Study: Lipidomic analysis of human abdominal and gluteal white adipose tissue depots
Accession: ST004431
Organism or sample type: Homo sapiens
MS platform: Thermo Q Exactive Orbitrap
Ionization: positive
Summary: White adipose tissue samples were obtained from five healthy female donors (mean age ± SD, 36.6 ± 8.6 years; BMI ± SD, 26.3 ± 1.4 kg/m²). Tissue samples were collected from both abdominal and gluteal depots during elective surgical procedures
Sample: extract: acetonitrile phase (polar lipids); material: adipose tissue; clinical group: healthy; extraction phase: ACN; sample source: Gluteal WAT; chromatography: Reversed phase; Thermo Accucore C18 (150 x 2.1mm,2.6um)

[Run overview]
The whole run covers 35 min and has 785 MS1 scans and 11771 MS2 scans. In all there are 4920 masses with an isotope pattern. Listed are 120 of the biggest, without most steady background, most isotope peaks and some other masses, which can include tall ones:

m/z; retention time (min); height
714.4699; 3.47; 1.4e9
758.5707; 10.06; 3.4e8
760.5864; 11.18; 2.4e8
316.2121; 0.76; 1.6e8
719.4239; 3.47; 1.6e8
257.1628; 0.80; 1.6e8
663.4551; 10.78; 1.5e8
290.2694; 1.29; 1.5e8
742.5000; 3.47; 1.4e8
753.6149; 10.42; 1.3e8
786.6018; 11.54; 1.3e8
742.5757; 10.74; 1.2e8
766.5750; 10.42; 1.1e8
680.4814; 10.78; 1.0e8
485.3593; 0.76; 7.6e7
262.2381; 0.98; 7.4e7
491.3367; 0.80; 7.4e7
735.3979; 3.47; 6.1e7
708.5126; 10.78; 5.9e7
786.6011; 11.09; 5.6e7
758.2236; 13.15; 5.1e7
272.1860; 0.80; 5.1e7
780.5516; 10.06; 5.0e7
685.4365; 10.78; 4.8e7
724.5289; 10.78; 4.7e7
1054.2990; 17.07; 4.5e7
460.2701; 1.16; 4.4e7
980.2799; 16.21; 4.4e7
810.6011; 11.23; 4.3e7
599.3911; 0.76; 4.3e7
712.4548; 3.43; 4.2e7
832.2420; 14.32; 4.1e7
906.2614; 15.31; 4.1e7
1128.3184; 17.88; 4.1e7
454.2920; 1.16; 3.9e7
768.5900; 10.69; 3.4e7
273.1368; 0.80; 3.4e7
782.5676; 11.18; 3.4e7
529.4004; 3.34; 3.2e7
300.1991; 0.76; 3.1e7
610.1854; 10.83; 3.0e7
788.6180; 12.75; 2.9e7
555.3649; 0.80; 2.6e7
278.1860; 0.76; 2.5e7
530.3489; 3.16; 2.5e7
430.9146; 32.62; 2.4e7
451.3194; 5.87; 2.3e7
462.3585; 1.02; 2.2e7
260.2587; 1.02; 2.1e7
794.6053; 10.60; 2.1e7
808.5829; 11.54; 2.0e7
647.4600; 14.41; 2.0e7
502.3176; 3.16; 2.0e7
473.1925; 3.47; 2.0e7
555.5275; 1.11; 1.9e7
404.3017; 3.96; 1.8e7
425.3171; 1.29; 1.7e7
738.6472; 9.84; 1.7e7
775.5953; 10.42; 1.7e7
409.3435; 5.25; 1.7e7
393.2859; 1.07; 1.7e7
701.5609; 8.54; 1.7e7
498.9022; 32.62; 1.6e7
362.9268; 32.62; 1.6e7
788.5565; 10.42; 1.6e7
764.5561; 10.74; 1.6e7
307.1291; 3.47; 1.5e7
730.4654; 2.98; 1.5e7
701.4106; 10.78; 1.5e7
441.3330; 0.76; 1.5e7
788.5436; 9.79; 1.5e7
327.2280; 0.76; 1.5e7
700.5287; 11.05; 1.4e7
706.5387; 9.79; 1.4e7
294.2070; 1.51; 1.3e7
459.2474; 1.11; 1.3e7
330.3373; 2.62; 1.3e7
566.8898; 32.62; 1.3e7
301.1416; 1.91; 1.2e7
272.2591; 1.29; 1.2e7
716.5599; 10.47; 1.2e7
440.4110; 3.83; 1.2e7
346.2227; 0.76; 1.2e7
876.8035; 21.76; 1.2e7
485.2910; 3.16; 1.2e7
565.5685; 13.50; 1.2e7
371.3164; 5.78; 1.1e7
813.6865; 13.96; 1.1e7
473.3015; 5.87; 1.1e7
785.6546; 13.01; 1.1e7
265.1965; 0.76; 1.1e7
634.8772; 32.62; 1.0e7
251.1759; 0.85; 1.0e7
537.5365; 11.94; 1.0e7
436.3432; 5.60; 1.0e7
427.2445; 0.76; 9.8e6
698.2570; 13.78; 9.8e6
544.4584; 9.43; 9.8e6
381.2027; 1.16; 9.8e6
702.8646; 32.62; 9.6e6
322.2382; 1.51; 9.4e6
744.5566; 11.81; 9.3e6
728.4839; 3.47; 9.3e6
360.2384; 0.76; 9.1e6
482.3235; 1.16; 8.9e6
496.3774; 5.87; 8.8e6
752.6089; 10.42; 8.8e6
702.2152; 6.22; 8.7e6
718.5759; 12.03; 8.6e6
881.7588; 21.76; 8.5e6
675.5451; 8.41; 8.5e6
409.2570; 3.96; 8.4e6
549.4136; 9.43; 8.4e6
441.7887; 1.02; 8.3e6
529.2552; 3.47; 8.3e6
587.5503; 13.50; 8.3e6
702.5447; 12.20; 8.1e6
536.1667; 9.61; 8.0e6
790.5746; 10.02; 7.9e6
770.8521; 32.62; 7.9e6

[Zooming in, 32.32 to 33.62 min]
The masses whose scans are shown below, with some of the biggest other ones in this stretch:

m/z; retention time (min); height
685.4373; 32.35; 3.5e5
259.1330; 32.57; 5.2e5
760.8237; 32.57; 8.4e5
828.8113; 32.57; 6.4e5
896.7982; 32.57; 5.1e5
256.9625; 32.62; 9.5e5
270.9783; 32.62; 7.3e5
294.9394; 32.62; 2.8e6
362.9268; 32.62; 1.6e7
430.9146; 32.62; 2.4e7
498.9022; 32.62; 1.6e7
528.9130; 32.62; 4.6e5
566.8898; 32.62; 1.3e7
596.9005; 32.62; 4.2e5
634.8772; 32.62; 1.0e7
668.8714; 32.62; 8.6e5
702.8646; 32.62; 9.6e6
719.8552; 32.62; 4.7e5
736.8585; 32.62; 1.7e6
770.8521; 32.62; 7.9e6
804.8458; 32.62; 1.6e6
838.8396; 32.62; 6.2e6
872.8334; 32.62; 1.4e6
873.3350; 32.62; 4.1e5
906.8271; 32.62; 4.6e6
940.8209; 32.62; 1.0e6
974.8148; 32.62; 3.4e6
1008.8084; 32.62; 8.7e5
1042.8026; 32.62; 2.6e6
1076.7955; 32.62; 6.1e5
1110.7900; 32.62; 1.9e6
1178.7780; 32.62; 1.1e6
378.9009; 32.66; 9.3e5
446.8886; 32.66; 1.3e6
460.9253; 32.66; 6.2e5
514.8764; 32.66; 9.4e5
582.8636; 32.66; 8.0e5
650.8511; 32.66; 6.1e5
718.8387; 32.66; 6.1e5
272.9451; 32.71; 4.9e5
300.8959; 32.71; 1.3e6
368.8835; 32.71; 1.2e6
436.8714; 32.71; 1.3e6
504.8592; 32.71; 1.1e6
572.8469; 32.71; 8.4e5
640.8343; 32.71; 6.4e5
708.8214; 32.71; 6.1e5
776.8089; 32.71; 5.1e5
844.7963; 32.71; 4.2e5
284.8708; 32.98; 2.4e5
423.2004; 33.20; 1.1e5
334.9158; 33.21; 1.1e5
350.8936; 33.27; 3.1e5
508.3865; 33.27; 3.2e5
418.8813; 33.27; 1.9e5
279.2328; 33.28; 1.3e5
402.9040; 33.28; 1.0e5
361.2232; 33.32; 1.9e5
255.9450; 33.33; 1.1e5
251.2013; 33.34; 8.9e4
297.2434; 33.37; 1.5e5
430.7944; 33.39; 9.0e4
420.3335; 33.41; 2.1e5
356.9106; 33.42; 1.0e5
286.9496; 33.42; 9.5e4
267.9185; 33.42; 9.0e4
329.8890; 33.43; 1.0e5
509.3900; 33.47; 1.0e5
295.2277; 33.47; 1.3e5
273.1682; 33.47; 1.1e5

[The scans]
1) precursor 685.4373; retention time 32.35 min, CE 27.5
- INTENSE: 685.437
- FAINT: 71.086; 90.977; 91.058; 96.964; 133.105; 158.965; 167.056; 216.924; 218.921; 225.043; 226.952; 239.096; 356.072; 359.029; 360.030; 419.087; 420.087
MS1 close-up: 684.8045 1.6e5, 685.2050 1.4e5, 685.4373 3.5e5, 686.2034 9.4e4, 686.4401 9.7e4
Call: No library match. No formula scored well. Small ions: 71.086 C5H11+.

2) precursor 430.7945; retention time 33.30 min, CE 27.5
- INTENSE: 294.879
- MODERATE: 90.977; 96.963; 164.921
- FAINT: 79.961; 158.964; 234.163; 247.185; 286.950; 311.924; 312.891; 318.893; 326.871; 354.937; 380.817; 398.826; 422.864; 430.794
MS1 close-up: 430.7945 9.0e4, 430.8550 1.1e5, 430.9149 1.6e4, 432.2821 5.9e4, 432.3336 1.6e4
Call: Reads as inorganic or metal-containing ion. Confidence 0.80. The spectrum may be mixed.

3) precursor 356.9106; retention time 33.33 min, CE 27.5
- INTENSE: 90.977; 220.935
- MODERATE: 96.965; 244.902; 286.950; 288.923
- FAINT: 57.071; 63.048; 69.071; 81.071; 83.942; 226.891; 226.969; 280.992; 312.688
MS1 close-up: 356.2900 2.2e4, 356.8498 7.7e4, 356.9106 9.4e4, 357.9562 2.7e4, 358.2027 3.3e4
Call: Reads as inorganic or metal-containing ion. A better scan would help confirm this. Confidence 0.78. The spectrum may be mixed.

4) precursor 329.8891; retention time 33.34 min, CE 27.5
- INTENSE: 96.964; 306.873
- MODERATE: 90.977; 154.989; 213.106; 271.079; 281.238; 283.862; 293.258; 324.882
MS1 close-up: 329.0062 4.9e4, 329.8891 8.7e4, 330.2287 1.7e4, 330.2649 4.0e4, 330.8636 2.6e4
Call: Reads as inorganic or metal-containing ion. A better scan would help confirm this. Confidence 0.78.

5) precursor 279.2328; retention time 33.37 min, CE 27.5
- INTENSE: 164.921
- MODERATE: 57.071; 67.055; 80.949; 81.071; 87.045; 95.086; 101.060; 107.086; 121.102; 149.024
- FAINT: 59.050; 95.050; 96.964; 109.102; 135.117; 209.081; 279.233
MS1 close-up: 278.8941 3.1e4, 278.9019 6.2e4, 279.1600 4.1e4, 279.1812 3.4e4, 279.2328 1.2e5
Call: Tentative composition C18H31O2+. Much of the strong signal is not assigned to this ion. The spectrum may be mixed.

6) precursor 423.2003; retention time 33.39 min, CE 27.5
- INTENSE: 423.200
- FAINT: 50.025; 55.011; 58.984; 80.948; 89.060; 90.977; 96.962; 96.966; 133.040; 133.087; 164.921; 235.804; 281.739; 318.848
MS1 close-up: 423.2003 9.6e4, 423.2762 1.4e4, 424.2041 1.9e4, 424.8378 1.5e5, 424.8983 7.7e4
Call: Composition C20H32NaO8+; not identified further. This ion alone may not settle the call.

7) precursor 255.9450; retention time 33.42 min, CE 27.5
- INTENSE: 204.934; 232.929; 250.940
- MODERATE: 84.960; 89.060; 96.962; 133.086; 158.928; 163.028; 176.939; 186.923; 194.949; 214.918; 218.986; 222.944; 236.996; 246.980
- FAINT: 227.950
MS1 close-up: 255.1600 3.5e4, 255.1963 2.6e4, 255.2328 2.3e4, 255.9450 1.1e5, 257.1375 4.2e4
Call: Reads as inorganic or metal-containing ion. Confidence 0.80.

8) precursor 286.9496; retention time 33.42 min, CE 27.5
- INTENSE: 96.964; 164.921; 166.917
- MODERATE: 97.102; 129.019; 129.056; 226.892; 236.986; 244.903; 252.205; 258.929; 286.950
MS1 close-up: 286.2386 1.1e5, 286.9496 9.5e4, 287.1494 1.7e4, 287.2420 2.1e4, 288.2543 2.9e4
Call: Reads as inorganic or metal-containing ion. Confidence 0.80. The spectrum may be mixed.

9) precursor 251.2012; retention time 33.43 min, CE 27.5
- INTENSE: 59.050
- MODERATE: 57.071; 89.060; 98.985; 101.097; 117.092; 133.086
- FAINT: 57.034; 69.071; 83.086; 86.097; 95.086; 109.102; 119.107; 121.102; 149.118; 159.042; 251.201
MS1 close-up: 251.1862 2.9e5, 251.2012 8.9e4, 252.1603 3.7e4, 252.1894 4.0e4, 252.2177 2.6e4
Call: C16H27O2+; most likely C16H26O2 as [M+H]+. No structure assigned. Confidence 0.78. The spectrum may be mixed.
Peak assignments:
- m/z 251.201 C16H27O2+ (precursor)
- m/z 121.102 C9H13+
- m/z 119.107 C6H15O2+
- m/z 117.092 C6H13O2+
- m/z 109.102 C8H13+
- m/z 101.097 C6H13O+
- m/z 95.086 C7H11+
- m/z 83.086 C6H11+
- m/z 69.071 C5H9+
- m/z 59.050 C3H7O+
- m/z 57.071 C4H9+
- m/z 57.034 C3H5O+

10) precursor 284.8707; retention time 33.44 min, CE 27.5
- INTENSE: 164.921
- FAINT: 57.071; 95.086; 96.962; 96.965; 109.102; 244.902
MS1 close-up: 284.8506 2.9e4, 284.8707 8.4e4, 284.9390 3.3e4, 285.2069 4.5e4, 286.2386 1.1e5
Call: Reads as inorganic or metal-containing ion. Confidence 0.65. The spectrum may be mixed.

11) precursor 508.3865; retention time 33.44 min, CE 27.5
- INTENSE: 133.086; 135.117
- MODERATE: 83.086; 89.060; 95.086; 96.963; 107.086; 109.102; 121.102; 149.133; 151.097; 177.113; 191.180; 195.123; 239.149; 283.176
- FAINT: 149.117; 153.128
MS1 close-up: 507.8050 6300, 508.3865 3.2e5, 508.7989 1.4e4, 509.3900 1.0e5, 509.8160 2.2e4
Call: C26H54NO8+; most likely C26H50O8 as [M+NH4]+. No structure assigned. Confidence 0.78.
Peak assignments:
- m/z 283.176 C12H27O7+
- m/z 239.149 C10H23O6+
- m/z 195.123 C8H19O5+
- m/z 191.180 C14H23+
- m/z 177.113 C8H17O4+
- m/z 153.128 C10H17O+
- m/z 151.097 C6H15O4+
- m/z 149.133 C11H17+
- m/z 149.117 C7H17O3+
- m/z 135.117 C10H15+
- m/z 133.086 C6H13O3+
- m/z 121.102 C9H13+
- m/z 109.102 C8H13+
- m/z 107.086 C8H11+
- m/z 95.086 C7H11+
- m/z 89.060 C4H9O2+
- m/z 83.086 C6H11+

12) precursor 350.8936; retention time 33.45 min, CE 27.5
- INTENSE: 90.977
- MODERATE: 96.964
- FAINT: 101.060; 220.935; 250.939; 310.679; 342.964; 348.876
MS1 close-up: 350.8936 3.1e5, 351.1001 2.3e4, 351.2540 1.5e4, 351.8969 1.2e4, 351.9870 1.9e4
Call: Reads as inorganic or metal-containing ion. Confidence 0.80.

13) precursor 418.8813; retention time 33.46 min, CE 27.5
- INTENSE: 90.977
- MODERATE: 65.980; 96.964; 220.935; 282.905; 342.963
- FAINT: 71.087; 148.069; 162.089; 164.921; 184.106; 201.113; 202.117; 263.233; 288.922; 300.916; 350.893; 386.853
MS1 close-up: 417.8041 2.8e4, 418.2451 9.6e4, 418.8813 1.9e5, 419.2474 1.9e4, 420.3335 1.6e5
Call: Reads as inorganic or metal-containing ion. Confidence 0.80.

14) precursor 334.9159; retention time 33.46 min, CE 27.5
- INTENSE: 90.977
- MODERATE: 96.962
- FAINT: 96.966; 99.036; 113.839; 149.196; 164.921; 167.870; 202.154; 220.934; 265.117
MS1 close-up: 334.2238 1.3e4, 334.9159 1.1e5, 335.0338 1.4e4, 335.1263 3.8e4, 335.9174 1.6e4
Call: Reads as inorganic or metal-containing ion. Confidence 0.80.

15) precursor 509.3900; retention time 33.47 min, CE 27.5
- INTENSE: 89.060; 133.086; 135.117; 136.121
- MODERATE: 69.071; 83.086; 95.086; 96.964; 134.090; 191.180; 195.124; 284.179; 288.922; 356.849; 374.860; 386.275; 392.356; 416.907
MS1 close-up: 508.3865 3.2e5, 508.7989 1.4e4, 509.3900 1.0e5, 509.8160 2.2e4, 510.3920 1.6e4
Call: C26H54NO8+; most likely C26H50O8 as [M+NH4]+. No structure assigned. The selected precursor is its M+1 isotope peak. Confidence 0.71.

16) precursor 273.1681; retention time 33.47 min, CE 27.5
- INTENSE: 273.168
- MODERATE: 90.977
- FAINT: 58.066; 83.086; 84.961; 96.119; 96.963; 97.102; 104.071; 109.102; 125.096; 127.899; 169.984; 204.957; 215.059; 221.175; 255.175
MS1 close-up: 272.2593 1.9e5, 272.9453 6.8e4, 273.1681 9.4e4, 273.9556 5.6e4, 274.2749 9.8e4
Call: Composition C12H26NaO5+; not identified further. This ion alone may not settle the call. The spectrum may be mixed.

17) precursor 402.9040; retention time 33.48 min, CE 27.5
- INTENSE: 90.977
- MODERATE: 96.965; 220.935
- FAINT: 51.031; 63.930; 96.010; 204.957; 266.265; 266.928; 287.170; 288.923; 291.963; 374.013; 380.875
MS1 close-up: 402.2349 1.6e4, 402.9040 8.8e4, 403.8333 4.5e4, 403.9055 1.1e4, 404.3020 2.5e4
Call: Reads as inorganic or metal-containing ion. Confidence 0.80.

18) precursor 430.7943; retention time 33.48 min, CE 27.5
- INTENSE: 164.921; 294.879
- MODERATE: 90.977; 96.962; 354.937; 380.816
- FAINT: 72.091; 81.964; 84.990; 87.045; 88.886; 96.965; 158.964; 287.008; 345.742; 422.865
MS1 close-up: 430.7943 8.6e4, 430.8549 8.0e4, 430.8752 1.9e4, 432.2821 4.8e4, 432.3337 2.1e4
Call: Reads as inorganic or metal-containing ion. Confidence 0.80. The spectrum may be mixed.

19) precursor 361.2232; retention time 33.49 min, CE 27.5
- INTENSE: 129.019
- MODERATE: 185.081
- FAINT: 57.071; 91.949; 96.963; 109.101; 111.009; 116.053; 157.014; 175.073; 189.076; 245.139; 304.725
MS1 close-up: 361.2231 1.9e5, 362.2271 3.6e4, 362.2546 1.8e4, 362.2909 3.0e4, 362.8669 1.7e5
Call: Likely Tributyl citrate, CCCCOC(=O)CC(O)(CC(=O)OCCCC)C(=O)OCCCC (C18H32O7, [M+H]+). Confidence 0.82. Class: Carboxylic acids and derivatives.
Ranked candidates for C18H32O7 [M+H]+:
- Tributyl citrate, CCCCOC(=O)CC(O)(CC(=O)OCCCC)C(=O)OCCCC, p=0.82
- tris(2-methylpropyl) 2-hydroxypropane-1,2,3-tricarboxylate, CC(C)COC(=O)CC(O)(CC(=O)OCC(C)C)C(=O)OCC(C)C, p=0.05
- none of these, p=0.13
Peak assignments:
- m/z 245.139 C12H21O5+ (*C(O)(CC(=O)OCCCC)C(=O)OCCCC)
- m/z 189.076 C8H13O5+
- m/z 185.081 C9H13O4+
- m/z 157.014 C6H5O5+
- m/z 129.019 C5H5O4+

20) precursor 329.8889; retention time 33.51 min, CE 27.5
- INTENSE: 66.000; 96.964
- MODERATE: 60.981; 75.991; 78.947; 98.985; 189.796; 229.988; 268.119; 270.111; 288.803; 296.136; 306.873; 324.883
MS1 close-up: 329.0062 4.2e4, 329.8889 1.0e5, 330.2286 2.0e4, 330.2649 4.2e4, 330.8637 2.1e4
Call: Reads as inorganic or metal-containing ion. Confidence 0.80.

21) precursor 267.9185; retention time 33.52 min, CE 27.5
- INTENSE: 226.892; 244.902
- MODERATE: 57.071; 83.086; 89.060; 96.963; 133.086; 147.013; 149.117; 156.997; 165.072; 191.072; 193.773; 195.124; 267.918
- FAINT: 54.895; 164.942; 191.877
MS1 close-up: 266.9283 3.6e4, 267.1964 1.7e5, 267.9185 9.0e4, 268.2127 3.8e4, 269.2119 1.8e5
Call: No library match. No formula scored well. The spectrum may be mixed.

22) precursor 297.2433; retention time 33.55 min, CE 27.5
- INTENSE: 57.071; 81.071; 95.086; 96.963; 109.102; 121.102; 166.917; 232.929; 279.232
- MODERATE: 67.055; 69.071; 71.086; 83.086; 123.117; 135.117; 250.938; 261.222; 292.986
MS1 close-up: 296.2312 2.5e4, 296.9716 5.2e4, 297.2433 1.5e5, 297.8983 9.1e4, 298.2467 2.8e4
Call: Likely the lipid FA 18:2;O (C18H32O3, [M+H]+). Confidence 0.82.
Peak assignments:
- m/z 279.232 C18H31O2+
- m/z 261.222 C18H29O+
- m/z 135.117 C10H15+
- m/z 123.117 C9H15+
- m/z 121.102 C9H13+
- m/z 109.102 C8H13+
- m/z 95.086 C7H11+
- m/z 83.086 C6H11+
- m/z 81.071 C6H9+
- m/z 71.086 C5H11+
- m/z 69.071 C5H9+
- m/z 67.055 C5H7+
- m/z 57.071 C4H9+

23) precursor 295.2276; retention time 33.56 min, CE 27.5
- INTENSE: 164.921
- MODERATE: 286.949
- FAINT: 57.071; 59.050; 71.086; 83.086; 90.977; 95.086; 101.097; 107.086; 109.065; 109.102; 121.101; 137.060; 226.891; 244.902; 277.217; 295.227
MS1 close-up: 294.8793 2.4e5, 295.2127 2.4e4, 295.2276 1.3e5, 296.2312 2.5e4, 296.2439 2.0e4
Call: C18H31O3+; most likely C18H30O3 as [M+H]+. No structure assigned. Much of the strong signal is not assigned to this ion. The spectrum may be mixed.

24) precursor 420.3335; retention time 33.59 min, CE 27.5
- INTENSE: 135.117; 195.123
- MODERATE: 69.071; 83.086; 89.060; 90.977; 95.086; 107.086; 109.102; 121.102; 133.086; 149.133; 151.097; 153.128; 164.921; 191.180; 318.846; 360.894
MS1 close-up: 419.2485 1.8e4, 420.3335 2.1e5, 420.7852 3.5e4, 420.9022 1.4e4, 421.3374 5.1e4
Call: C22H46NO6+; most likely C22H42O6 as [M+NH4]+. No structure assigned. A better scan would help confirm this. Confidence 0.85.
Peak assignments:
- m/z 195.123 C8H19O5+
- m/z 191.180 C14H23+
- m/z 153.128 C10H17O+
- m/z 151.097 C6H15O4+
- m/z 149.133 C11H17+
- m/z 135.117 C10H15+
- m/z 121.102 C9H13+
- m/z 109.102 C8H13+
- m/z 107.086 C8H11+
- m/z 95.086 C7H11+
- m/z 83.086 C6H11+
- m/z 69.071 C5H9+

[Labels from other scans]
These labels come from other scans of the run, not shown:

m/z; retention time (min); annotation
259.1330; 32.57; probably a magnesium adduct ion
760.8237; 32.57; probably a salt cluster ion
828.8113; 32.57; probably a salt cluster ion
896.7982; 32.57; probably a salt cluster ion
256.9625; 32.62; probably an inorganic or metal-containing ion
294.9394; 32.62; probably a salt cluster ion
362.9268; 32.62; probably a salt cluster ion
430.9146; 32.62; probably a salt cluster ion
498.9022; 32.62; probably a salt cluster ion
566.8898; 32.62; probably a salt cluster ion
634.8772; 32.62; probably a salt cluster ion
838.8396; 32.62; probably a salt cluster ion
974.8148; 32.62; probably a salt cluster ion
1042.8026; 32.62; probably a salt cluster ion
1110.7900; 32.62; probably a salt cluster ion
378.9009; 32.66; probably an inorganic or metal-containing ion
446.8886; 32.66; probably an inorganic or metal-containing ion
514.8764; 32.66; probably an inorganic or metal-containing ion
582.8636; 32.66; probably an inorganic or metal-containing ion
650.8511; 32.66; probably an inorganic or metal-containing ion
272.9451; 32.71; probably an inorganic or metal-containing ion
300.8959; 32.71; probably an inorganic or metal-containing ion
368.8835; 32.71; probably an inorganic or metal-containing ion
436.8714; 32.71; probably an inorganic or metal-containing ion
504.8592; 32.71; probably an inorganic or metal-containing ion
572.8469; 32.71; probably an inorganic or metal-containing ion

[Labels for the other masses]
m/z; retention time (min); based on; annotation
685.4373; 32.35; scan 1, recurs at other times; no label (perhaps background, or a peak's tail)
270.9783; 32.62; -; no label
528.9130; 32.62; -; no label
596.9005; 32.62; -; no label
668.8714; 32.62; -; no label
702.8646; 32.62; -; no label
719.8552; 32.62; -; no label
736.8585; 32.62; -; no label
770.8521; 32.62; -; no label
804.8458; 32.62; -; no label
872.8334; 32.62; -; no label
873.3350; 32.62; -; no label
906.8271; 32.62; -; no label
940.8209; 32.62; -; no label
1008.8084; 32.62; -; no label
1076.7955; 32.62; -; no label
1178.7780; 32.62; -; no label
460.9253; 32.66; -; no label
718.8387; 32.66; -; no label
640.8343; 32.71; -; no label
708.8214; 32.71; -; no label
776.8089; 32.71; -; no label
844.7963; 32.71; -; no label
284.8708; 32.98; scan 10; probably an inorganic or metal-containing ion
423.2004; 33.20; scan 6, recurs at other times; probably C20H32NaO8+ (perhaps background, or a peak's tail)
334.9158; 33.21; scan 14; probably an inorganic or metal-containing ion
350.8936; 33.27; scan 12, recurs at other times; probably an inorganic or metal-containing ion (perhaps background, or a peak's tail)
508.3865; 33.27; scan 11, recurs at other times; probably C26H50O8 [M+NH4]+ (perhaps background, or a peak's tail)
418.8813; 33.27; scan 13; probably an inorganic or metal-containing ion
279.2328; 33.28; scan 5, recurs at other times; tentatively C18H31O2+ (the spectrum may be mixed) (perhaps background, or a peak's tail)
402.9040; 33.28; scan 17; probably an inorganic or metal-containing ion
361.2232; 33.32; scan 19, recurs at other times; likely Tributyl citrate, C18H32O7 [M+H]+, usually a lab contaminant (perhaps background, or a peak's tail)
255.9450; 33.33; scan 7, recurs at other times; probably an inorganic or metal-containing ion (perhaps background, or a peak's tail)
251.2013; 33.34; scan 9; probably C16H26O2 [M+H]+ (the spectrum may be mixed)
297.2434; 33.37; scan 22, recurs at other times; likely FA 18:2;O, C18H32O3 [M+H]+ (perhaps background, or a peak's tail)
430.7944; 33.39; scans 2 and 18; probably an inorganic or metal-containing ion
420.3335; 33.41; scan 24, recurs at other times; probably C22H42O6 [M+NH4]+ (perhaps background, or a peak's tail)
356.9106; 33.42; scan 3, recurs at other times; probably an inorganic or metal-containing ion (perhaps background, or a peak's tail)
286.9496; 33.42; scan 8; probably an inorganic or metal-containing ion
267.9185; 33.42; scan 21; no label
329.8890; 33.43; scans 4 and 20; probably an inorganic or metal-containing ion
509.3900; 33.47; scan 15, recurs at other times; perhaps an isotope peak of C26H54NO8+ (perhaps background, or a peak's tail)
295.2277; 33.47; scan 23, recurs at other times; probably C18H30O3 [M+H]+ (the spectrum may be mixed) (perhaps background, or a peak's tail)
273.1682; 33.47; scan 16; probably C12H26NaO5+ (the spectrum may be mixed)